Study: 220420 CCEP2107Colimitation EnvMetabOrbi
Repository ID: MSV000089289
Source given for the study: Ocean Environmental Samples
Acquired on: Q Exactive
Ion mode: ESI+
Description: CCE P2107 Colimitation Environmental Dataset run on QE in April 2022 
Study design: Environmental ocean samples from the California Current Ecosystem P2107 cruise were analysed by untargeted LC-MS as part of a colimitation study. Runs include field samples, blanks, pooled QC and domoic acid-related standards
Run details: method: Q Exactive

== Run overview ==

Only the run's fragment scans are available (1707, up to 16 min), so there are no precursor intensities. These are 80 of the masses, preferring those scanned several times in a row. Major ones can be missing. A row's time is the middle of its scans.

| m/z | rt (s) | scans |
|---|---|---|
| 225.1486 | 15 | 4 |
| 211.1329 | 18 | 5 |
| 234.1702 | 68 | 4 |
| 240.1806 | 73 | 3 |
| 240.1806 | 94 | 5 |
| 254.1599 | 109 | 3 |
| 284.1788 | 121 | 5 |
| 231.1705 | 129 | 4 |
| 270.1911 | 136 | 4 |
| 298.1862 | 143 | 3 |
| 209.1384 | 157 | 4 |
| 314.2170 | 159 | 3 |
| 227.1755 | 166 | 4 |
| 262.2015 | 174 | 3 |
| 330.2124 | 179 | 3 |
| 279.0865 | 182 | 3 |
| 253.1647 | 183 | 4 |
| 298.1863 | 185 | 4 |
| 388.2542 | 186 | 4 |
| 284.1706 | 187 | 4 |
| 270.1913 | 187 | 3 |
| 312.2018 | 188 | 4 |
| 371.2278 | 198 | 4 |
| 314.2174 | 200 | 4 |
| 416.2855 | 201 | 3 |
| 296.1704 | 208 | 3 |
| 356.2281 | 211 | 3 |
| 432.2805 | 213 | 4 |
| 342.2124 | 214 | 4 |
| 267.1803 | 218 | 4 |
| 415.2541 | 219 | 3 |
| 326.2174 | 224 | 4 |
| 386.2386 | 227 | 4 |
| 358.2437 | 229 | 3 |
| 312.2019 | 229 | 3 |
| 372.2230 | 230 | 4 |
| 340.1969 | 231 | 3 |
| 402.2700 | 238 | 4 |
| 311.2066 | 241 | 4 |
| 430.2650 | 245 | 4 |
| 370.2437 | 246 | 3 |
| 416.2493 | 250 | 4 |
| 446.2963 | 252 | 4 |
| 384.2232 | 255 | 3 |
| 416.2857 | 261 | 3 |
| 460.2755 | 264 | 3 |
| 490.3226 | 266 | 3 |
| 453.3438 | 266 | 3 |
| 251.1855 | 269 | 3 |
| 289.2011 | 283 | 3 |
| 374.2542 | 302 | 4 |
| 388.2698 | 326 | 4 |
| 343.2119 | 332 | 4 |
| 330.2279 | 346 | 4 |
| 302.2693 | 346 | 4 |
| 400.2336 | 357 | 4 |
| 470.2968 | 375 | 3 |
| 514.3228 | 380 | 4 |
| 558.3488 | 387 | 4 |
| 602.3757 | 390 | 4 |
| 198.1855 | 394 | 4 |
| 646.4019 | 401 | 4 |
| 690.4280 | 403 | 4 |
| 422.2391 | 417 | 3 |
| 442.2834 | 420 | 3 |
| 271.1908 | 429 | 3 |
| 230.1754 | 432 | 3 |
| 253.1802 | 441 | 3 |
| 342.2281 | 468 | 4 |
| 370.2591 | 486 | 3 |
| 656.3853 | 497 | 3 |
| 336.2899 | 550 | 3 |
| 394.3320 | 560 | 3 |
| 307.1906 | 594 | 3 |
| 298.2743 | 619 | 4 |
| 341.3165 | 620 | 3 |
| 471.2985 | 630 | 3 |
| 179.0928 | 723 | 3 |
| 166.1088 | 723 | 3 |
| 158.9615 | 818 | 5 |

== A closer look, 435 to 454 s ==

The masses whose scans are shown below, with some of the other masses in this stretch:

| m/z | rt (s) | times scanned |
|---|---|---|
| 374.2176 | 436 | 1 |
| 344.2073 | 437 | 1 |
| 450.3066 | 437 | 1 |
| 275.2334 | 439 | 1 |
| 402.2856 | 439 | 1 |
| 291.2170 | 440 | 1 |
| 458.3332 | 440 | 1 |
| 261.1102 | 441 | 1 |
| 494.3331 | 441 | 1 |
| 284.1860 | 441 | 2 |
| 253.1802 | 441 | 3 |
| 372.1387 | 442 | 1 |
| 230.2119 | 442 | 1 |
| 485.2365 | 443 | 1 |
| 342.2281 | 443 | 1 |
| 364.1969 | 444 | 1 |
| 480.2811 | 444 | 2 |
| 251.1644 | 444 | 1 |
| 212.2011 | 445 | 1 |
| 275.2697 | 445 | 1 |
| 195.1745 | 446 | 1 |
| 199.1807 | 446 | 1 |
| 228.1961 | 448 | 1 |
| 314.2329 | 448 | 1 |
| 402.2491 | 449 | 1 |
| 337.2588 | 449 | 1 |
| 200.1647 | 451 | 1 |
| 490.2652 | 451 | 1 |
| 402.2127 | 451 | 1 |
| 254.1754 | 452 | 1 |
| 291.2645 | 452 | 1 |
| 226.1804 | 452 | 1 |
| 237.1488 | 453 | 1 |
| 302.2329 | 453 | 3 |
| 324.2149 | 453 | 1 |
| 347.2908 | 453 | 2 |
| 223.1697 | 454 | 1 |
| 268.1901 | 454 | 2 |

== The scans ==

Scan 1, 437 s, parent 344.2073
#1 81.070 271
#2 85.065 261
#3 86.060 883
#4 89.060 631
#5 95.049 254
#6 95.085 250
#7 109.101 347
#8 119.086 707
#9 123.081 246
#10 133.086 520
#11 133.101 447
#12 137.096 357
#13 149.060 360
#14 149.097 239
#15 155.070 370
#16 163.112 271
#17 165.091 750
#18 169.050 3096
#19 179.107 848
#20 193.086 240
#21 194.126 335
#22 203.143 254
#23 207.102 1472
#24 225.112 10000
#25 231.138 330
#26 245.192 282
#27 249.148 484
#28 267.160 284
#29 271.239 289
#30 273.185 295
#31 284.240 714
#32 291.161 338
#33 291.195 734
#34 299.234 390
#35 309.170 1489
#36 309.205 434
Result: Best ion formula, uncertain: C17H30NO6+. Confidence 0.57.
Annotated peaks:
309.170: C17H25O5+ (loss of H2O + NH3)
249.148: C15H21O3+
225.112: C12H17O4+
179.107: C11H15O2+
169.050: C8H9O4+
165.091: C10H13O2+
119.086: C9H11+
89.060: C4H9O2+
Chance of each structure for C17H26O6 [M+NH4]+:
13% CC(=O)OC1C=C(CO)C(=O)C(OC(=O)CC(C)C)C1C(C)C
87% other

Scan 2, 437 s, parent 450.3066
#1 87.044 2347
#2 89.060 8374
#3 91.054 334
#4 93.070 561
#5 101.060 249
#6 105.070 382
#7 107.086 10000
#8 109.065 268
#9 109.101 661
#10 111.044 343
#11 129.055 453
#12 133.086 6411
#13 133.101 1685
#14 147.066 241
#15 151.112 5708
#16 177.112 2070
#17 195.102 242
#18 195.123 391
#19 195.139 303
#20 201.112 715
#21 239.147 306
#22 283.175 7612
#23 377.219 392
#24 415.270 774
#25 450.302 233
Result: Best ion formula, uncertain: C22H44NO8+. Confidence 0.56.
Annotated peaks:
450.302: C22H44NO8+ precursor
415.270: C22H39O7+ (loss of H2O + NH3)
283.175: C12H27O7+
201.112: C10H17O4+
177.112: C8H17O4+
151.112: C10H15O+
129.055: C6H9O3+
109.101: C8H13+
107.086: C8H11+
93.070: C7H9+
89.060: C4H9O2+
87.044: C4H7O2+

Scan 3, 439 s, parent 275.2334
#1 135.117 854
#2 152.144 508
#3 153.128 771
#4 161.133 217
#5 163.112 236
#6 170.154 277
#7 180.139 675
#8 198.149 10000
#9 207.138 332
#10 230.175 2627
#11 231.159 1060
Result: Best ion formula, uncertain: C14H31N2O3+. Confidence 0.67.
Annotated peaks:
230.175: C12H24NO3+ (loss of C2H7N)
198.149: C11H20NO2+
180.139: C11H18NO+
135.117: C10H15+

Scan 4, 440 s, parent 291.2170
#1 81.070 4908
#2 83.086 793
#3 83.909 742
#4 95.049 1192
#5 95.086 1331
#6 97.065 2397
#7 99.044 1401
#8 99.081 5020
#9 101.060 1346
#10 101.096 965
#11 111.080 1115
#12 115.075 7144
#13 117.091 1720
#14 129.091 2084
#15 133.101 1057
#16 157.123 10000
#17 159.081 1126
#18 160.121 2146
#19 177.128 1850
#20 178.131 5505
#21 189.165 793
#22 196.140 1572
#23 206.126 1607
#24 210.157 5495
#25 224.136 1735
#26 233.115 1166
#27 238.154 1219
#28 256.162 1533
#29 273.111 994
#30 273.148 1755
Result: Ion C15H31O5+, likely [M+H]+ of C15H30O5; structure open. Confidence 0.79.
Annotated peaks:
189.165: C14H21+
177.128: C12H17O+
157.123: C9H17O2+
129.091: C7H13O2+
117.091: C6H13O2+
115.075: C6H11O2+
111.080: C7H11O+
101.096: C6H13O+
101.060: C5H9O2+
99.081: C6H11O+
99.044: C5H7O2+
97.065: C6H9O+
95.086: C7H11+
95.049: C6H7O+
83.086: C6H11+
81.070: C6H9+
Chance of each structure for C15H30O5 [M+H]+:
38% C=CCOCC(CC)(CO)COCC(CC)(CO)CO
62% other

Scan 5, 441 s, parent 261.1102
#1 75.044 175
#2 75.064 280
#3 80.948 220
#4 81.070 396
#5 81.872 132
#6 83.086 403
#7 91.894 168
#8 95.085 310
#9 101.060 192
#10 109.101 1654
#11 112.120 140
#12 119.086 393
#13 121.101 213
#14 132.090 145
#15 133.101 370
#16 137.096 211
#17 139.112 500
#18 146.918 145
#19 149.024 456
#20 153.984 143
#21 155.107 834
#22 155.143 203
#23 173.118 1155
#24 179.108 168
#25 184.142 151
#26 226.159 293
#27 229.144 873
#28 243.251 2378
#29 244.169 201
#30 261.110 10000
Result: Composition C13H18NaO4+; not identified further. This ion alone may not settle the call. Confidence 0.96.
Annotated peaks:
261.110: C13H18NaO4+ precursor
173.118: C9H17O3+ (loss of C4HNaO)
155.107: C9H15O2+
149.024: C8H5O3+
139.112: C9H15O+
137.096: C9H13O+
121.101: C9H13+
119.086: C9H11+
109.101: C8H13+
101.060: C5H9O2+
95.085: C7H11+
83.086: C6H11+
81.070: C6H9+
75.044: C3H7O2+

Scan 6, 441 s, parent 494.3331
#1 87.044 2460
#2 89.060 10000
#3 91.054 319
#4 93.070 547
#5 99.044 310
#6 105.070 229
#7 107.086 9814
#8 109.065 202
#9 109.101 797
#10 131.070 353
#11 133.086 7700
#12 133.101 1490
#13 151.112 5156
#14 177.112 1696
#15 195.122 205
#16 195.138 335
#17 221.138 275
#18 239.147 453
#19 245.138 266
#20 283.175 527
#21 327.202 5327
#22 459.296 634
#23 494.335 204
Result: Candidate ion formulas, none certain: C24H48NO9+ 0.82. The first would be C24H44O9 as [M+NH4]+. Assuming C24H48NO9+: fragment formulas: 459.296 C24H43O8+, 327.202 C14H31O8+, 283.175 C12H27O7+, 177.112 C8H17O4+, 151.112 C10H15O+, 109.101 C8H13+, 107.086 C8H11+, 93.070 C7H9+, 89.060 C4H9O2+, 87.044 C4H7O2+. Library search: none.

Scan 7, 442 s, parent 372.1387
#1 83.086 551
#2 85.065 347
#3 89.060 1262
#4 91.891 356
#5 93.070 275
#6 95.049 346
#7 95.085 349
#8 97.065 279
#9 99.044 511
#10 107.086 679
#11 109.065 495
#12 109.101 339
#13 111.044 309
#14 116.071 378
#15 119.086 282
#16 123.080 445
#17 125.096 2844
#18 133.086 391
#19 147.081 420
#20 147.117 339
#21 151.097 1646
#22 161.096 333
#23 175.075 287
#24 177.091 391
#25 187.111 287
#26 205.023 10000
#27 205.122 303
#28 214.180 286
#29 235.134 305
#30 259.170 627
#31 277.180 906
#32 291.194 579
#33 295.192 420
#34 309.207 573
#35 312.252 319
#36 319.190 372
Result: Fragments with one fitting formula: 151.097 C6H15O4+, 125.096 C8H13O+, 107.086 C8H11+, 99.044 C5H7O2+, 89.060 C4H9O2+, 83.086 C6H11+. No confident formula. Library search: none.

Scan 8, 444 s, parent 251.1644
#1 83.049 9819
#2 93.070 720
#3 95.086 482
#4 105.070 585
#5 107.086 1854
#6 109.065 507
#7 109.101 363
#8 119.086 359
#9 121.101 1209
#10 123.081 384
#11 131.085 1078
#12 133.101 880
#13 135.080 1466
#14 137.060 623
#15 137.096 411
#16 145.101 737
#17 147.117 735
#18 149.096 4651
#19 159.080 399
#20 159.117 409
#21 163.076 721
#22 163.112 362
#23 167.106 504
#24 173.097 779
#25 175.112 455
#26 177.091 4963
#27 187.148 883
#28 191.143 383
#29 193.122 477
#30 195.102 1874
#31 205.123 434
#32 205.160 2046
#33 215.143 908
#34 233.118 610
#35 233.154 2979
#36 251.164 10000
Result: Ion C15H23O3+, likely [M+H]+ of C15H22O3; structure open. Confidence 0.85.
Annotated peaks:
251.164: C15H23O3+ precursor
233.154: C15H21O2+ (loss of H2O)
215.143: C15H19O+ (loss of 2 H2O)
205.160: C14H21O+ (loss of CH2O2)
205.123: C13H17O2+ (loss of C2H6O)
195.102: C11H15O3+ (loss of C4H8)
193.122: C12H17O2+ (loss of C3H6O)
187.148: C14H19+ (loss of CH2O2 + H2O)
177.091: C11H13O2+ (loss of C4H10O)
175.112: C12H15O+ (loss of C3H8O2)
173.097: C12H13O+
167.106: C10H15O2+ (loss of C5H8O)
163.076: C10H11O2+ (loss of C5H12O)
159.117: C12H15+ (loss of C3H8O3)
149.096: C10H13O+
147.117: C11H15+
145.101: C11H13+
137.096: C9H13O+
137.060: C8H9O2+
135.080: C9H11O+
131.085: C10H11+
121.101: C9H13+
109.065: C7H9O+
107.086: C8H11+
105.070: C8H9+
95.086: C7H11+
93.070: C7H9+
83.049: C5H7O+

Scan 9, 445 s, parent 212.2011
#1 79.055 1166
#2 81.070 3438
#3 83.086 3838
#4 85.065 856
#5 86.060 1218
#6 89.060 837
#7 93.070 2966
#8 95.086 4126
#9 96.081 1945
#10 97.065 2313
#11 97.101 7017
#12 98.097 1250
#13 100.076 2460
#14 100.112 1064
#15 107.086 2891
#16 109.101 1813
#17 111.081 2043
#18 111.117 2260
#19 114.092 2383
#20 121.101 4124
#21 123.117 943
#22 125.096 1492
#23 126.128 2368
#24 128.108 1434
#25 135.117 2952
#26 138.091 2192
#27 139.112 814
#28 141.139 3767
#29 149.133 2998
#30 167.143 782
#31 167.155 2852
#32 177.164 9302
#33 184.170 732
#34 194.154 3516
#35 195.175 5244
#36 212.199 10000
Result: Neutral losses: NH3 to 195.175, H2O + NH3 to 177.164. Candidate ion formulas, none certain: C13H26NO+ 0.93. The first would be C13H25NO as [M+H]+. Assuming C13H26NO+: assigned ions: 195.175 C13H23O+, 184.170 C11H22NO+, 177.164 C13H21+, 167.143 C11H19O+, 149.133 C11H17+, 139.112 C9H15O+, 135.117 C10H15+, 128.108 C7H14NO+, 126.128 C8H16N+, 125.096 C8H13O+, 123.117 C9H15+, 114.092 C6H12NO+, 111.117 C8H15+, 111.081 C7H11O+, 109.101 C8H13+, 107.086 C8H11+, 100.112 C6H14N+, 100.076 C5H10NO+, 98.097 C6H12N+, 97.101 C7H13+, 97.065 C6H9O+, 96.081 C6H10N+, 95.086 C7H11+, 93.070 C7H9+, 86.060 C4H8NO+, 85.065 C5H9O+, 83.086 C6H11+, 81.070 C6H9+, 79.055 C6H7+. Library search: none.

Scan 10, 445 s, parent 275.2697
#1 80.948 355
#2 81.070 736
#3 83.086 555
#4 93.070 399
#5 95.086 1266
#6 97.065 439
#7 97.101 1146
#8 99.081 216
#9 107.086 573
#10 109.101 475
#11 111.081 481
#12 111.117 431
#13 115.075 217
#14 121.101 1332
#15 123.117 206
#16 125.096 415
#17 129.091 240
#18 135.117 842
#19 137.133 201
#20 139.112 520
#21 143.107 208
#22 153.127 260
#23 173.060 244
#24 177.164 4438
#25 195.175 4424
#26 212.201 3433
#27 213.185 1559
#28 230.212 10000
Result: Neutral losses: C2H7N to 230.212. Fragments with one fitting formula: 97.101 C7H13+, 83.086 C6H11+. Candidate ion formulas, none certain: C15H35N2O2+ 0.18. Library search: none.

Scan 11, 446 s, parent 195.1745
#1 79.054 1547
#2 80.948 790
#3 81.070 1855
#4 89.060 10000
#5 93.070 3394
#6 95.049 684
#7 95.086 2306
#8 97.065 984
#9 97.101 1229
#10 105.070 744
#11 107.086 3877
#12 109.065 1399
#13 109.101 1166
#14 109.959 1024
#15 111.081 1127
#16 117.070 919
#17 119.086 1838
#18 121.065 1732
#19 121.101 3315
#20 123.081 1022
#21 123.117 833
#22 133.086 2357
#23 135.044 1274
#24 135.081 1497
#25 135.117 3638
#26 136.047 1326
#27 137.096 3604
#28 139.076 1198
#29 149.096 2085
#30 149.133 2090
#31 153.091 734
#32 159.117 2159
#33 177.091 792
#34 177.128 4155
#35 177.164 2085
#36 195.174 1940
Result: Composition C13H23O+; not identified further. May be an in-source fragment. Confidence 1.00.
Annotated peaks:
195.174: C13H23O+ precursor
177.164: C13H21+ (loss of H2O)
149.133: C11H17+ (loss of C2H6O)
137.096: C9H13O+ (loss of C4H10)
135.117: C10H15+ (loss of C3H8O)
123.117: C9H15+ (loss of C4H8O)
123.081: C8H11O+ (loss of C5H12)
121.101: C9H13+ (loss of C4H10O)
111.081: C7H11O+ (loss of C6H12)
109.101: C8H13+ (loss of C5H10O)
109.065: C7H9O+ (loss of C6H14)
107.086: C8H11+ (loss of C5H12O)
105.070: C8H9+
97.101: C7H13+ (loss of C6H10O)
97.065: C6H9O+ (loss of C7H14)
95.086: C7H11+
95.049: C6H7O+
93.070: C7H9+
81.070: C6H9+
79.054: C6H7+

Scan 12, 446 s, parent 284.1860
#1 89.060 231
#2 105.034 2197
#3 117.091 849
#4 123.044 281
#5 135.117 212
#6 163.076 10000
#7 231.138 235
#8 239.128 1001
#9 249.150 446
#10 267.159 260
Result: Best ion formula, uncertain: C15H26NO4+. Much of the strong signal is not assigned to this ion.

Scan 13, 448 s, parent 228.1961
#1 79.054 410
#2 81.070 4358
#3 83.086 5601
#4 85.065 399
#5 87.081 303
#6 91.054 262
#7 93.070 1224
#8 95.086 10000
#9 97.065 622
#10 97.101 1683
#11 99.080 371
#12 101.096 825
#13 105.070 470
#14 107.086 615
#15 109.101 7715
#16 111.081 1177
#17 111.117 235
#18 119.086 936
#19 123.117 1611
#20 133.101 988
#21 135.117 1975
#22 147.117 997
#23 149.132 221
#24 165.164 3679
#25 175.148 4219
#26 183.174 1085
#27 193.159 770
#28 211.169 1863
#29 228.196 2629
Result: Composition C13H26NO2+; not identified further. Confidence 1.00. Class: Fatty Acyls.
Annotated peaks:
228.196: C13H26NO2+ precursor
211.169: C13H23O2+ (loss of NH3)
193.159: C13H21O+ (loss of H2O + NH3)
183.174: C12H23O+ (loss of CH3NO)
175.148: C13H19+ (loss of 2 H2O + NH3)
165.164: C12H21+ (loss of CH5NO2)
147.117: C11H15+
135.117: C10H15+
123.117: C9H15+
119.086: C9H11+
111.081: C7H11O+
109.101: C8H13+
107.086: C8H11+
105.070: C8H9+
101.096: C6H13O+
97.101: C7H13+
97.065: C6H9O+
95.086: C7H11+
93.070: C7H9+
83.086: C6H11+
81.070: C6H9+
79.054: C6H7+

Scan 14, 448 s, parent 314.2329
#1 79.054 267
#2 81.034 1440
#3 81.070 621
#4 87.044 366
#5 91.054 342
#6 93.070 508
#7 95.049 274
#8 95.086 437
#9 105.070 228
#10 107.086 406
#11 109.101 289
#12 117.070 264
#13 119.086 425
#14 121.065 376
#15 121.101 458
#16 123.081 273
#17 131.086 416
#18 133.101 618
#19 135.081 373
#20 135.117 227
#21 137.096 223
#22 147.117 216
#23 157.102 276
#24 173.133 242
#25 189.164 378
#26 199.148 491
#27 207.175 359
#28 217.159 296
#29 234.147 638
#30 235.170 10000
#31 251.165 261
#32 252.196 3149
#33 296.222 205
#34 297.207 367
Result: Composition C17H32NO4+; not identified further. Confidence 0.99.
Annotated peaks:
252.196: C15H26NO2+ (loss of C2H6O2)
235.170: C15H23O2+
199.148: C15H19+
131.086: C10H11+
121.101: C9H13+
119.086: C9H11+
107.086: C8H11+
95.086: C7H11+
93.070: C7H9+
81.070: C6H9+
81.034: C5H5O+

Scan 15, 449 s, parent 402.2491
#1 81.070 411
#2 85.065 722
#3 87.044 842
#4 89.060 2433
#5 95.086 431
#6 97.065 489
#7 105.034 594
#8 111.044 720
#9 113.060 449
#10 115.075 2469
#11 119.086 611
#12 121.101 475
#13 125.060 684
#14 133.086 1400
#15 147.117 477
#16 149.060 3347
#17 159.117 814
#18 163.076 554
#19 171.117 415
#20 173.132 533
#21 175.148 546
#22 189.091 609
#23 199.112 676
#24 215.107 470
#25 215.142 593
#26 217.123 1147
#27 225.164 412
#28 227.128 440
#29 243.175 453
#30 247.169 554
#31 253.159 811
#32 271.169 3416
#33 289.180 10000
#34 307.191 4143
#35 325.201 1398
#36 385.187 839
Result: Ion C20H36NO7+, likely [M+NH4]+ of C20H32O7; structure open. Confidence 1.00.
Annotated peaks:
325.201: C18H29O5+ (loss of C2H7NO2)
307.191: C18H27O4+
289.180: C18H25O3+
271.169: C18H23O2+
253.159: C18H21O+
243.175: C17H23O+
227.128: C12H19O4+
225.164: C17H21+
217.123: C14H17O2+
215.142: C15H19O+
215.107: C14H15O2+
199.112: C14H15O+
189.091: C12H13O2+
175.148: C13H19+
173.132: C13H17+
171.117: C13H15+
163.076: C10H11O2+
159.117: C12H15+
149.060: C9H9O2+
147.117: C11H15+
125.060: C7H9O2+
121.101: C9H13+
119.086: C9H11+
115.075: C6H11O2+
113.060: C6H9O2+
111.044: C6H7O2+
105.034: C7H5O+
97.065: C6H9O+
95.086: C7H11+
89.060: C4H9O2+
87.044: C4H7O2+
85.065: C5H9O+
81.070: C6H9+

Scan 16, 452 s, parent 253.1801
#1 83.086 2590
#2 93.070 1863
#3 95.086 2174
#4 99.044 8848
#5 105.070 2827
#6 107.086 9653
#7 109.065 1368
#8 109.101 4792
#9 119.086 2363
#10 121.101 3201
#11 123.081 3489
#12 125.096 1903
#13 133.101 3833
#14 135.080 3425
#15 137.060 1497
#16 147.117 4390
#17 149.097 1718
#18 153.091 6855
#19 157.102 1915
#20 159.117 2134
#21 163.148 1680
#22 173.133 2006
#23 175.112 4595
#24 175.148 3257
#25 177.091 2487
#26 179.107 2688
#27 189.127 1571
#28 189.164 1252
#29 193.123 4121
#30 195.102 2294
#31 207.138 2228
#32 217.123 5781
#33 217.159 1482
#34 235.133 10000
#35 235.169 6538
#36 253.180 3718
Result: Ion C15H25O3+, likely [M+H]+ of C15H24O3; structure open. Confidence 0.83.
Annotated peaks:
253.180: C15H25O3+ precursor
235.169: C15H23O2+ (loss of H2O)
217.159: C15H21O+ (loss of 2 H2O)
207.138: C13H19O2+ (loss of C2H6O)
195.102: C11H15O3+ (loss of C4H10)
193.123: C12H17O2+ (loss of C3H8O)
189.164: C14H21+ (loss of CH2O2 + H2O)
189.127: C13H17O+
179.107: C11H15O2+ (loss of C4H10O)
175.148: C13H19+ (loss of C2H6O3)
175.112: C12H15O+
173.133: C13H17+
163.148: C12H19+ (loss of C3H6O3)
159.117: C12H15+
157.102: C12H13+
153.091: C9H13O2+
149.097: C10H13O+
147.117: C11H15+
137.060: C8H9O2+
135.080: C9H11O+
125.096: C8H13O+
123.081: C8H11O+
121.101: C9H13+
119.086: C9H11+
109.101: C8H13+
109.065: C7H9O+
107.086: C8H11+
105.070: C8H9+
99.044: C5H7O2+
95.086: C7H11+
93.070: C7H9+
83.086: C6H11+

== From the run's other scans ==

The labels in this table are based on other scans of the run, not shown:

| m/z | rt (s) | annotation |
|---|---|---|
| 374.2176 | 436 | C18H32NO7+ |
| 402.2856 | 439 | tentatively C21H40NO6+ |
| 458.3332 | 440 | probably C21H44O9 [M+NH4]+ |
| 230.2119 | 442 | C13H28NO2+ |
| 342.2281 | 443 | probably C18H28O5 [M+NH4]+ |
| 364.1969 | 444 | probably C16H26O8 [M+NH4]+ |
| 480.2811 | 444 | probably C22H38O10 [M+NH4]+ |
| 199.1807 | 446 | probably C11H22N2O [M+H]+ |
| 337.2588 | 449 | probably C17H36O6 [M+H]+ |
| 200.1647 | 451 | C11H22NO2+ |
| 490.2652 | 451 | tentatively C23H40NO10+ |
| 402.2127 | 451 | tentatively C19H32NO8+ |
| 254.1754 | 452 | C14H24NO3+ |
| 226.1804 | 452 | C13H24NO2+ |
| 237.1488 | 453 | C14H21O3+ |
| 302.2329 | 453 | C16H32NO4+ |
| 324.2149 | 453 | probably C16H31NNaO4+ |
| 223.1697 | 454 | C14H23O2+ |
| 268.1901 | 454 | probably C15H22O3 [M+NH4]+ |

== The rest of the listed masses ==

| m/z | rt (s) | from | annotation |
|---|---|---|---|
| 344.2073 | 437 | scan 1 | tentatively C17H30NO6+ |
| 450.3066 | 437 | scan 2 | tentatively C22H44NO8+ |
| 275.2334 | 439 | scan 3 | tentatively C14H31N2O3+ |
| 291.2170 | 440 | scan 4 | probably C15H30O5 [M+H]+ |
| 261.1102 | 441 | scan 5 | probably C13H18NaO4+ |
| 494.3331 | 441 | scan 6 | unknown |
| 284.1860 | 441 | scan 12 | tentatively C15H26NO4+ (the spectrum may be mixed) |
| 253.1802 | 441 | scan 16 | probably C15H24O3 [M+H]+ |
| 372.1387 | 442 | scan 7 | unknown |
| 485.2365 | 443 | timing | probably [M+Na]+ of the molecule that gives 480.2811 (C22H38O10) |
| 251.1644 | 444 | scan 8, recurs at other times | probably C15H22O3 [M+H]+ (perhaps background, or a peak's tail) |
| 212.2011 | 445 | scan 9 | unknown |
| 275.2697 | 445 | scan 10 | unknown |
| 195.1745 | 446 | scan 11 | C13H23O+ |
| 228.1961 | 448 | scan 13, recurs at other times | C13H26NO2+ (perhaps background, or a peak's tail) |
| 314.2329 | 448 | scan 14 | C17H32NO4+ |
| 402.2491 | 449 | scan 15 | probably C20H32O7 [M+NH4]+ |
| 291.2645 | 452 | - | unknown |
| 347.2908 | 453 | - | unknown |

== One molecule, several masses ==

- At 444 s, 2 masses probably come from one molecule, C22H38O10: 480.2811 [M+NH4]+ and 485.2365 [M+Na]+.